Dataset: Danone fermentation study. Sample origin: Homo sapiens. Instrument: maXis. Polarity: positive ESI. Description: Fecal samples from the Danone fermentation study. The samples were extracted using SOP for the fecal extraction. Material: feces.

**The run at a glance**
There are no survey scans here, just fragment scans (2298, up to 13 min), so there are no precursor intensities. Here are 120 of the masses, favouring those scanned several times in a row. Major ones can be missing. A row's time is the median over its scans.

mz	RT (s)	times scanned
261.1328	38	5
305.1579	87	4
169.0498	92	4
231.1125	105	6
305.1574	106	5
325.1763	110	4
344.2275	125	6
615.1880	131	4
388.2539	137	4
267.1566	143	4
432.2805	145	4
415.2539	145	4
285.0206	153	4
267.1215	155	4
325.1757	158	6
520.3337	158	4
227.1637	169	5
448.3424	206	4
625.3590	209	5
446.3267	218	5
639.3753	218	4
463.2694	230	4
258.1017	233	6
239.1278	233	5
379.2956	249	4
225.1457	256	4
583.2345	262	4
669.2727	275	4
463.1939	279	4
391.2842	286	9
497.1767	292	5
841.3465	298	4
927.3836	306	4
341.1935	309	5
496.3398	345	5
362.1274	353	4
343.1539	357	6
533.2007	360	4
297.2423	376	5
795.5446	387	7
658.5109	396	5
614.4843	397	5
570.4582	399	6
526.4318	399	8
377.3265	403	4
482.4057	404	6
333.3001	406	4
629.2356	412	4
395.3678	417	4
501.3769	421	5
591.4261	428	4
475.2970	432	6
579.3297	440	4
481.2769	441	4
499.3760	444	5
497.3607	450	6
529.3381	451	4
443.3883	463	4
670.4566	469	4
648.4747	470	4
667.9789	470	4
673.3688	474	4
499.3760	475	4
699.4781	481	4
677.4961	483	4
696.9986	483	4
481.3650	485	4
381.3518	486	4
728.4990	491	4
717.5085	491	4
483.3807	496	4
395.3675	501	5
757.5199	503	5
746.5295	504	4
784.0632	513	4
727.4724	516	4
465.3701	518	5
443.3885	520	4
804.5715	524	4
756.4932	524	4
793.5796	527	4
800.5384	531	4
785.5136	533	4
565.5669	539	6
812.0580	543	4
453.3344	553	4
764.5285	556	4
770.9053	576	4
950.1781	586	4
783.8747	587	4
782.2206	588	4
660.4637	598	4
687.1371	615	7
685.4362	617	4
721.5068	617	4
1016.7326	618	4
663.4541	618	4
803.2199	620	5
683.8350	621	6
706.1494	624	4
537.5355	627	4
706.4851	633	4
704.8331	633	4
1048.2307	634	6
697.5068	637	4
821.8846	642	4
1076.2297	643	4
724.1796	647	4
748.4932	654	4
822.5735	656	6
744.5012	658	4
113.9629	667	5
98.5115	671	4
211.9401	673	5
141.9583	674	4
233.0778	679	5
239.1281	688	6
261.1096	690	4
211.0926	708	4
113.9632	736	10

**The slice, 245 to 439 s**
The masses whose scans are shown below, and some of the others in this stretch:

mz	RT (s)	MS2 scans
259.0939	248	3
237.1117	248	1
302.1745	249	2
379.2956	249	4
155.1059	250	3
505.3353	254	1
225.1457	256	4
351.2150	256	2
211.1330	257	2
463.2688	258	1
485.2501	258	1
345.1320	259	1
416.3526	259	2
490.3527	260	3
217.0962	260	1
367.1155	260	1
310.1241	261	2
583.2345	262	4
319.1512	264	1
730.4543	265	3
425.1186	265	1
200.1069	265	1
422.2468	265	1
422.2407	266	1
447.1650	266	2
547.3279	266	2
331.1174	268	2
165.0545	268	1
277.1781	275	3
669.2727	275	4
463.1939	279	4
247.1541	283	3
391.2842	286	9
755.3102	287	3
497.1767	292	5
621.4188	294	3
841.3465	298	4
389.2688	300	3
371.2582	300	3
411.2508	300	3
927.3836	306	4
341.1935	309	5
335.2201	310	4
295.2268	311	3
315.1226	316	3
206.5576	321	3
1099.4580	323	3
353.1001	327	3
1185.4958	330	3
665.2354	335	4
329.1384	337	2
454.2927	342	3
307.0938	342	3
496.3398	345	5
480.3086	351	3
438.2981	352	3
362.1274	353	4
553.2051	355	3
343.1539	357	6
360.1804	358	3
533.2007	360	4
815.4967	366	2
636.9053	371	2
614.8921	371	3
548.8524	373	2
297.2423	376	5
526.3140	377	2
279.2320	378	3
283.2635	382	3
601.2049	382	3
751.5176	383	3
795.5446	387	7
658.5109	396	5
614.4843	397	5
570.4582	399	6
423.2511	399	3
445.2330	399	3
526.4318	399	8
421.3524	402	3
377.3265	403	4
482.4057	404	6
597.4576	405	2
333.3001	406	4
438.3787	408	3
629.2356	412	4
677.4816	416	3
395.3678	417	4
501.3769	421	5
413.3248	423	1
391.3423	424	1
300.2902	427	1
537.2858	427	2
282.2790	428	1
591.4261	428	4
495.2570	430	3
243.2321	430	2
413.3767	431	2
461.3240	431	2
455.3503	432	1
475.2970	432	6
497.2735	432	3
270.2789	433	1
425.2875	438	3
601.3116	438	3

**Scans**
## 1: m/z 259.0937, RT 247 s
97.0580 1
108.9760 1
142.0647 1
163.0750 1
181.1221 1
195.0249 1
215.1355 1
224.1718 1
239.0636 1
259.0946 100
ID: Best ion formula, uncertain: C13H16NaO4+. A better scan would help confirm this.

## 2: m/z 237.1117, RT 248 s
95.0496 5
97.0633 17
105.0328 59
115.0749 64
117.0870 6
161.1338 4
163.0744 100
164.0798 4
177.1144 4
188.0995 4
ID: Ion C13H17O4+, likely [M+H]+ of C13H16O4; structure open. (p = 0.93). Class: Benzene and substituted derivatives. A better scan would help confirm this.
Peaks: 95.0496: C6H7O+; 105.0328: C7H5O+; 115.0749: C6H11O2+; 163.0744: C10H11O2+ loss of C3H6O2
Ranked candidates for C13H16O4 [M+H]+: 3-propanoyloxypropyl benzoate, CCC(=O)OCCCOC(=O)c1ccccc1 0.10; CC(=O)COCC(C)OC(=O)c1ccccc1 (in silico) 0.05; other 0.85

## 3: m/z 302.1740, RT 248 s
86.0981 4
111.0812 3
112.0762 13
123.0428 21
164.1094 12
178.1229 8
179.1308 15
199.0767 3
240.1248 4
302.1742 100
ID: Best ion formula, uncertain: C18H24NO3+. A better scan would help confirm this.

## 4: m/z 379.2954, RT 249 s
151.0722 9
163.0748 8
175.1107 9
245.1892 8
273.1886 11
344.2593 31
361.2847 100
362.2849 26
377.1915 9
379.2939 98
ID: Ion formula C22H39N2O3+; adduct and structure open. A better scan would help confirm this. (p = 0.92).
Peaks: 163.0748: C10H11O2+; 175.1107: C12H15O+; 245.1892: C17H25O+; 361.2847: C22H37N2O2+ loss of H2O; 379.2939: C22H39N2O3+ (precursor)

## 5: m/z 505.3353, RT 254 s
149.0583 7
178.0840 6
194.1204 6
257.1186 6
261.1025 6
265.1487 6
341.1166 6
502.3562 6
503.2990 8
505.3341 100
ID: Best ion formula, uncertain: C24H50NaO9+. This ion alone may not settle the call.

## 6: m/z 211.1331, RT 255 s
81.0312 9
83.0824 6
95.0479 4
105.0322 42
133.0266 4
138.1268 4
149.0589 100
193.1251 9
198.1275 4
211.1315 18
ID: Ion C12H19O3+, likely [M+H]+ of C12H18O3; structure open. A better scan would help confirm this. (p = 0.79).
Peaks: 95.0479: C6H7O+; 149.0589: C9H9O2+; 211.1315: C12H19O3+ (precursor)

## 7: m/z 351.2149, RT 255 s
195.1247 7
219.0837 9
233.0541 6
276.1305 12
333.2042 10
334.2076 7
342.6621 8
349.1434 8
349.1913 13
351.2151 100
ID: Best ion formula, uncertain: C20H31O5+. A better scan would help confirm this.

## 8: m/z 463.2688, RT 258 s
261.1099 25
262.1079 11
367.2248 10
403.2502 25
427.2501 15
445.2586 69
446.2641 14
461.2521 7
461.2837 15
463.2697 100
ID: Ion C26H39O7+, likely [M+H]+ of C26H38O7; structure open.

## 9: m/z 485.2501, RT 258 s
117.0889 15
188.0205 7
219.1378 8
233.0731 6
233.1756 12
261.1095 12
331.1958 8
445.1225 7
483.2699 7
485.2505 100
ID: Elutes with scan 8, and together they fit one molecule, C26H38O7, as [M+H]+ there and [M+Na]+ here. The ion is then C26H38NaO7+.

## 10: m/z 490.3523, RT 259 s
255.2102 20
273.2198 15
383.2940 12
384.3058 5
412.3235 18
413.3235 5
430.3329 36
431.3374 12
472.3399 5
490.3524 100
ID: Ion formula C29H48NO5+; adduct and structure open. A better scan would help confirm this.

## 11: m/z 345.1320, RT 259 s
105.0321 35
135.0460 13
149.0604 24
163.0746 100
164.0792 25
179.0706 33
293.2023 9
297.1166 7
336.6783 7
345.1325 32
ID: Best ion formula, uncertain: C19H21O6+. A better scan would help confirm this. (p = 0.87).
Peaks: 163.0746: C10H11O2+; 179.0706: C10H11O3+; 345.1325: C19H21O6+ (precursor)

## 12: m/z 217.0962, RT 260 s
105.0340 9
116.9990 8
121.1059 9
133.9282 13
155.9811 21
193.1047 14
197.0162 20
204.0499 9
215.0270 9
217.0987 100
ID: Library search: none. No confident formula.

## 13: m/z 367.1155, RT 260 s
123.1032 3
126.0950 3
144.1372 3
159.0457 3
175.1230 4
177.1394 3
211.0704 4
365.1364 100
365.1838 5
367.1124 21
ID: Best ion formula, uncertain: C19H20NaO6+. A better scan would help confirm this. Much of the strong signal is not assigned to this ion.

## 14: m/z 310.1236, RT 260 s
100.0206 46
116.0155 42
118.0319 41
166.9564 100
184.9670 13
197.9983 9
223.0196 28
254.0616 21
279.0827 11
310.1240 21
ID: Ion C12H25NO4PS+, likely [M+H]+ of C12H24NO4PS; structure open. (p = 0.82).
Peaks: 100.0206: C4H6NS+; 116.0155: C4H6NOS+; 118.0319: C4H8NOS+; 166.9564: C3H4O4PS+; 197.9983: C4H9NO4PS+; 310.1240: C12H25NO4PS+ (precursor)

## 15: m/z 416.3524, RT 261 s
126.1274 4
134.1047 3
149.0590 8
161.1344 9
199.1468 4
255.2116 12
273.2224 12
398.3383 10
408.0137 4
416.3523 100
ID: Ion formula C27H46NO2+; adduct and structure open.

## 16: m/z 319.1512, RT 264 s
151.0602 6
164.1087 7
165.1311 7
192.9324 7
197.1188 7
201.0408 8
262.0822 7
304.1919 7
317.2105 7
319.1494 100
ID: Best ion formula, uncertain: C16H24NaO5+. A better scan would help confirm this.

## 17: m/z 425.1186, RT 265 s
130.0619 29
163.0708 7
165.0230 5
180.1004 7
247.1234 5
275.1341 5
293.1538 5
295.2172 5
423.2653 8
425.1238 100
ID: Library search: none. No confident formula.

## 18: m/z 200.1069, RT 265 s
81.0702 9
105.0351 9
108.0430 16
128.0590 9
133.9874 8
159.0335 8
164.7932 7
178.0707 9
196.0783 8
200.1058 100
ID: Best ion formula, uncertain: C13H14NO+. A better scan would help confirm this.

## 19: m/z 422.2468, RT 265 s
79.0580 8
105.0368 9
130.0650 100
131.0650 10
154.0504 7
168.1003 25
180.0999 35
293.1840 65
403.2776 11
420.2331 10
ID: Best ion formula, uncertain: C22H36N3O3S+.

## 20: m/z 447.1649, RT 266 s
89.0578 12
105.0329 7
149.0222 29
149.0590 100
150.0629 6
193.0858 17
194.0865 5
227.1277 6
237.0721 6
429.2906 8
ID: Best ion formula, uncertain: C23H27O9+. (p = 0.88). Class: Benzene and substituted derivatives. A better scan would help confirm this.
Peaks: 105.0329: C7H5O+; 149.0222: C8H5O3+; 149.0590: C9H9O2+; 193.0858: C11H13O3+; 227.1277: C12H19O4+
Ranked candidates for C23H26O9 [M+H]+: O=C(OCCOCCOCCOCCOC(=O)c1ccccc1C(=O)O)c1ccccc1 (in silico) 0.10; O=C(OCCOCCOC(=O)c1ccccc1C(=O)OCCOCCO)c1ccccc1 (in silico) 0.05; other 0.85

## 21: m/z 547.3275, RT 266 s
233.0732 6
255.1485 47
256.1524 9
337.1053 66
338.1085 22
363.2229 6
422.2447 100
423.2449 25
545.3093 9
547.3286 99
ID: Ion C32H43N4O4+, likely [M+H]+ of C32H42N4O4; structure open. (p = 0.75). Class: Tetrapyrroles and derivatives. A better scan would help confirm this.
Peaks: 255.1485: C16H19N2O+; 337.1053: C18H15N3O4+•; 422.2447: C27H34O4+•; 547.3286: C32H43N4O4+ (precursor)

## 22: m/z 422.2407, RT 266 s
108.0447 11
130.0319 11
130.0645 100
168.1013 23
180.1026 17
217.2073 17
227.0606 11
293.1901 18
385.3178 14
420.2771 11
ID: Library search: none. No confident formula. Small ions: 130.0645 C9H8N+. Often a marker: 130.0645 (indole methylene); isomers are possible.

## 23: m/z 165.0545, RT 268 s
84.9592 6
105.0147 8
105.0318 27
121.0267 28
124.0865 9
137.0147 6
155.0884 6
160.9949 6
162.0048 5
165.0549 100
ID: Ion formula C9H9O3+; adduct and structure open. A better scan would help confirm this.

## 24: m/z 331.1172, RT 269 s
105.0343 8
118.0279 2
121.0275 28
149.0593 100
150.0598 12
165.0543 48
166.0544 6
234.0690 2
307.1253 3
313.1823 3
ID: Ion C18H19O6+, likely [M+H]+ of C18H18O6; structure open. (p = 0.93). Class: Benzene and substituted derivatives. A better scan would help confirm this.
Peaks: 121.0275: C7H5O2+; 149.0593: C9H9O2+; 165.0543: C9H9O3+
Ranked candidates for C18H18O6 [M+H]+: O=C(OCCOCCOC(=O)c1ccc(O)cc1)c1ccccc1 (in silico) 0.15; O=C(OCCOCCOC(=O)c1ccccc1O)c1ccccc1 (in silico) 0.06; other 0.79

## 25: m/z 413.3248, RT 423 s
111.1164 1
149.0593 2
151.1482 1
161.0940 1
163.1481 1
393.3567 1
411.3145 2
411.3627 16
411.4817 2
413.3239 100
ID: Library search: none. No confident formula. Small ions: 163.1481 C12H19+, 151.1482 C11H19+.

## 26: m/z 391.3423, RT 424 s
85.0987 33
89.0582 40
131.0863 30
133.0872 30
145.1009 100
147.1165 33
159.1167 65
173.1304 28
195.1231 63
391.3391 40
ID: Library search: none. No confident formula. Small ions: 159.1167 C12H15+, 147.1165 C11H15+, 145.1009 C11H13+.

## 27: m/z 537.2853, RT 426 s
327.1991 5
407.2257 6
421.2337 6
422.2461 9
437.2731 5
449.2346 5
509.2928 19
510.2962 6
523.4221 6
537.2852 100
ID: Best ion formula, uncertain: C33H37N4O3+. A better scan would help confirm this.

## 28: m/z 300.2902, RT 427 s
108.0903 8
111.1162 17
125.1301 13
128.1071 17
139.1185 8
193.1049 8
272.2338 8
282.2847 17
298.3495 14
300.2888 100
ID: Best ion formula, uncertain: C18H38NO2+.

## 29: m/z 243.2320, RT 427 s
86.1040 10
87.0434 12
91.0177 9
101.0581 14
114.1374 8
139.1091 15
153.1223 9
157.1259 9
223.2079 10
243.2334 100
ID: Best ion formula, uncertain: C15H31O2+.

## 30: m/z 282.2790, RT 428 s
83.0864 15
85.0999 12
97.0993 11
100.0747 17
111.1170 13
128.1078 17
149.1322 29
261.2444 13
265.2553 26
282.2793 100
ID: Probably FA 18:1 amide, C18H35NO, as [M+H]+.

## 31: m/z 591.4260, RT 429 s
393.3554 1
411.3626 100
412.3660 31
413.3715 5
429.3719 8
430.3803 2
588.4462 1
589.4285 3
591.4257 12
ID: Ion C35H59O7+, likely [M+H]+ of C35H58O7; structure open.

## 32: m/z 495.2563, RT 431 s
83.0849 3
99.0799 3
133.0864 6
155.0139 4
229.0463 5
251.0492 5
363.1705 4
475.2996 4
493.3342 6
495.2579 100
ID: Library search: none. No confident formula. Small ions: 99.0799 C6H11O+, 83.0849 C6H11+.

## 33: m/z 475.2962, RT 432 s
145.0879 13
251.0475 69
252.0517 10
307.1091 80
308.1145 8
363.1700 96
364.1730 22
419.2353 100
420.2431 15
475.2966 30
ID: Ion C28H44O4P+, likely [M+H]+ of C28H43O4P; structure open.

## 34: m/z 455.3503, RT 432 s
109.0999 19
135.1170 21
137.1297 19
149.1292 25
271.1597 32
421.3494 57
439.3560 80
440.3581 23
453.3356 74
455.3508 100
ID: Ion formula C30H47O3+; adduct and structure open. A better scan would help confirm this.

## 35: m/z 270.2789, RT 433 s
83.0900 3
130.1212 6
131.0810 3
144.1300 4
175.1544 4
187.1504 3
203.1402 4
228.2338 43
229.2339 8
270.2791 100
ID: Ion formula C17H36NO+; adduct and structure open.

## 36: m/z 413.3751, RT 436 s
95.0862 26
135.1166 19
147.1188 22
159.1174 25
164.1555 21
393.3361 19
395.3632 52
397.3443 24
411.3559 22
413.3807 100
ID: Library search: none. No confident formula. Neutral losses: H2O to 395.3632. Small ions: 135.1166 C10H15+.

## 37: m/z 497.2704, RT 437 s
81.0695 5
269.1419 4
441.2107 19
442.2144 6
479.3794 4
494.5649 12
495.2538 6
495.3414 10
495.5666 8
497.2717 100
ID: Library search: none. No confident formula. Small ions: 81.0695 C6H9+.

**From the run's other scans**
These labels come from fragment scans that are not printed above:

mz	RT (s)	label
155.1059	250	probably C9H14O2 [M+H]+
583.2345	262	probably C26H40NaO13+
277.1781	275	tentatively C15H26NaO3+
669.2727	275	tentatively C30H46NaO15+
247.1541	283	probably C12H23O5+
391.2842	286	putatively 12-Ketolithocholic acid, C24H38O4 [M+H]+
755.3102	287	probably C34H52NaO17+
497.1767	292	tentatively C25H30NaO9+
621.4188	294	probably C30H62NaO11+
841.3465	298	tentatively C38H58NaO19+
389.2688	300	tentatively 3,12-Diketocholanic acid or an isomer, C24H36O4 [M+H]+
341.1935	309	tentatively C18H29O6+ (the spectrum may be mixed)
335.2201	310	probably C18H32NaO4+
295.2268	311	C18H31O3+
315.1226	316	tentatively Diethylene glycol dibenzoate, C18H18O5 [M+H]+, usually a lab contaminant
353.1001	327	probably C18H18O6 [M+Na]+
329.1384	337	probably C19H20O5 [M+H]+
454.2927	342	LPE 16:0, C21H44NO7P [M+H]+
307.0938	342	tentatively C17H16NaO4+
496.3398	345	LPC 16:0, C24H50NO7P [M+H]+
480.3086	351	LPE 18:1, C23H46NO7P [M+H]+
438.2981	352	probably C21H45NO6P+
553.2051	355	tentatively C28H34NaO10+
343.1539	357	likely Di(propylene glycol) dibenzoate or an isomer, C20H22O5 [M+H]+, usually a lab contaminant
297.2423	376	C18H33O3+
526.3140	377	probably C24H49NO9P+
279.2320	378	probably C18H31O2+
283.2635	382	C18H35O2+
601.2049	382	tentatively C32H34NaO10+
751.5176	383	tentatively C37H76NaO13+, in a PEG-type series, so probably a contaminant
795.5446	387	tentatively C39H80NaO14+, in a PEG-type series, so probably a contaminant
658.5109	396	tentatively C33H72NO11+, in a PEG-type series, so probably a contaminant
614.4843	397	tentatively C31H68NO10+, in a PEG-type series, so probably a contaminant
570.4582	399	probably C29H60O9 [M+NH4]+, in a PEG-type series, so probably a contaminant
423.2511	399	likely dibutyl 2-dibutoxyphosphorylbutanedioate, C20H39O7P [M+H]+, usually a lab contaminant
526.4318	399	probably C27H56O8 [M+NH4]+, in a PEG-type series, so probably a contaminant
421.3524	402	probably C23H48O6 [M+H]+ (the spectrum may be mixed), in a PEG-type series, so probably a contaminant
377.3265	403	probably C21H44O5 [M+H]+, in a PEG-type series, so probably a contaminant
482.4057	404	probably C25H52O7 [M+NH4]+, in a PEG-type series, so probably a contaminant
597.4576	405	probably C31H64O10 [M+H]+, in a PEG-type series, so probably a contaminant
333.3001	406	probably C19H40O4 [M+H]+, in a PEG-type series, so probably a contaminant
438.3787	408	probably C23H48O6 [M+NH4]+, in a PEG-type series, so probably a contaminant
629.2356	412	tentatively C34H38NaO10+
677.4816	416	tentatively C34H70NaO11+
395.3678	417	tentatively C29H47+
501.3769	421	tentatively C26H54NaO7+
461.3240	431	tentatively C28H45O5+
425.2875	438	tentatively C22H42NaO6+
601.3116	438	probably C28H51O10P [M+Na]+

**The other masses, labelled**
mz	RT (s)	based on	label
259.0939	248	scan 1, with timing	probably [M+Na]+ of the molecule that gives 237.1117 (C13H16O4)
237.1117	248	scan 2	probably C13H16O4 [M+H]+
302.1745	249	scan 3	tentatively C18H24NO3+
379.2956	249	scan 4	probably C22H39N2O3+
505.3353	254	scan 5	tentatively C24H50NaO9+
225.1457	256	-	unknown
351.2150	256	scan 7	tentatively C20H31O5+
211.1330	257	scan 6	probably C12H18O3 [M+H]+
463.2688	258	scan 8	probably C26H38O7 [M+H]+
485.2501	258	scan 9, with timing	probably [M+Na]+ of the molecule that gives 463.2688 (C26H38O7)
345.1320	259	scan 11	tentatively C19H21O6+
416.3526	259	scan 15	probably C27H46NO2+
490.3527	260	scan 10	probably C29H48NO5+
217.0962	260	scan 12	unknown
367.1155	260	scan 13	tentatively C19H20NaO6+ (the spectrum may be mixed)
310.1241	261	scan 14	probably C12H24NO4PS [M+H]+
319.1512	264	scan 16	tentatively C16H24NaO5+
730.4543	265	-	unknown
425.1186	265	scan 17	unknown
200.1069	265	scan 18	tentatively C13H14NO+
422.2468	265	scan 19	tentatively C22H36N3O3S+
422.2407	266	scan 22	unknown
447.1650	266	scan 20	tentatively C23H27O9+
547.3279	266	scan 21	probably C32H42N4O4 [M+H]+
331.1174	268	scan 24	probably C18H18O6 [M+H]+
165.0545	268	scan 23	probably C9H9O3+
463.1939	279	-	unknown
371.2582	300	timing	probably [M+H-H2O]+ of the molecule that gives 389.2688 (tentatively 3,12-Diketocholanic acid or an isomer)
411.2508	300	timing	probably [M+Na]+ of the molecule that gives 389.2688 (tentatively 3,12-Diketocholanic acid or an isomer)
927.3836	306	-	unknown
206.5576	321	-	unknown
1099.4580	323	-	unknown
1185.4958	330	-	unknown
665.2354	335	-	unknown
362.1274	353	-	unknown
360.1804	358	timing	probably [M+NH4]+ of the molecule that gives 343.1539 (likely Di(propylene glycol) dibenzoate or an isomer), usually a lab contaminant
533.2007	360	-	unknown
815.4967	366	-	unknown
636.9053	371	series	likely an ethoxylated polymer, in a series with steps of C2H4O
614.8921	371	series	likely an ethoxylated polymer, in a series with steps of C2H4O
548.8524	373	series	likely an ethoxylated polymer, in a series with steps of C2H4O
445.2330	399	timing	probably [M+Na]+ of the molecule that gives 423.2511 (likely dibutyl 2-dibutoxyphosphorylbutanedioate), usually a lab contaminant
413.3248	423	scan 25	unknown
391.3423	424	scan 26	unknown
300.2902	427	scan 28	tentatively C18H38NO2+
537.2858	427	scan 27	tentatively C33H37N4O3+
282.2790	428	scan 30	likely FA 18:1 amide, C18H35NO [M+H]+, usually a lab contaminant
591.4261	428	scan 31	probably C35H58O7 [M+H]+
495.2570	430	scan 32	unknown
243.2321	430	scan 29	tentatively C15H31O2+
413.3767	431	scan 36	unknown
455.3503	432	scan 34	probably C30H47O3+
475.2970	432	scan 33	probably C28H43O4P [M+H]+
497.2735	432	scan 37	unknown
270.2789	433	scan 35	probably C17H36NO+

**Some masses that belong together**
- At 248 s, 2 masses probably come from one molecule, C13H16O4: 237.1117 [M+H]+ and 259.0939 [M+Na]+.
- At 258 s, 2 masses probably come from one molecule, C26H38O7: 463.2688 [M+H]+ and 485.2501 [M+Na]+.
- At 300 s, 3 masses probably come from one molecule, tentatively 3,12-Diketocholanic acid or an isomer (C24H36O4): 389.2688 [M+H]+, 411.2508 [M+Na]+ and 371.2582 [M+H-H2O]+.
- At 357 s, 2 masses probably come from one molecule, likely Di(propylene glycol) dibenzoate or an isomer (C20H22O5), usually a lab contaminant: 343.1539 [M+H]+ and 360.1804 [M+NH4]+.
- At 399 s, 2 masses probably come from one molecule, likely dibutyl 2-dibutoxyphosphorylbutanedioate (C20H39O7P), usually a lab contaminant: 423.2511 [M+H]+ and 445.2330 [M+Na]+.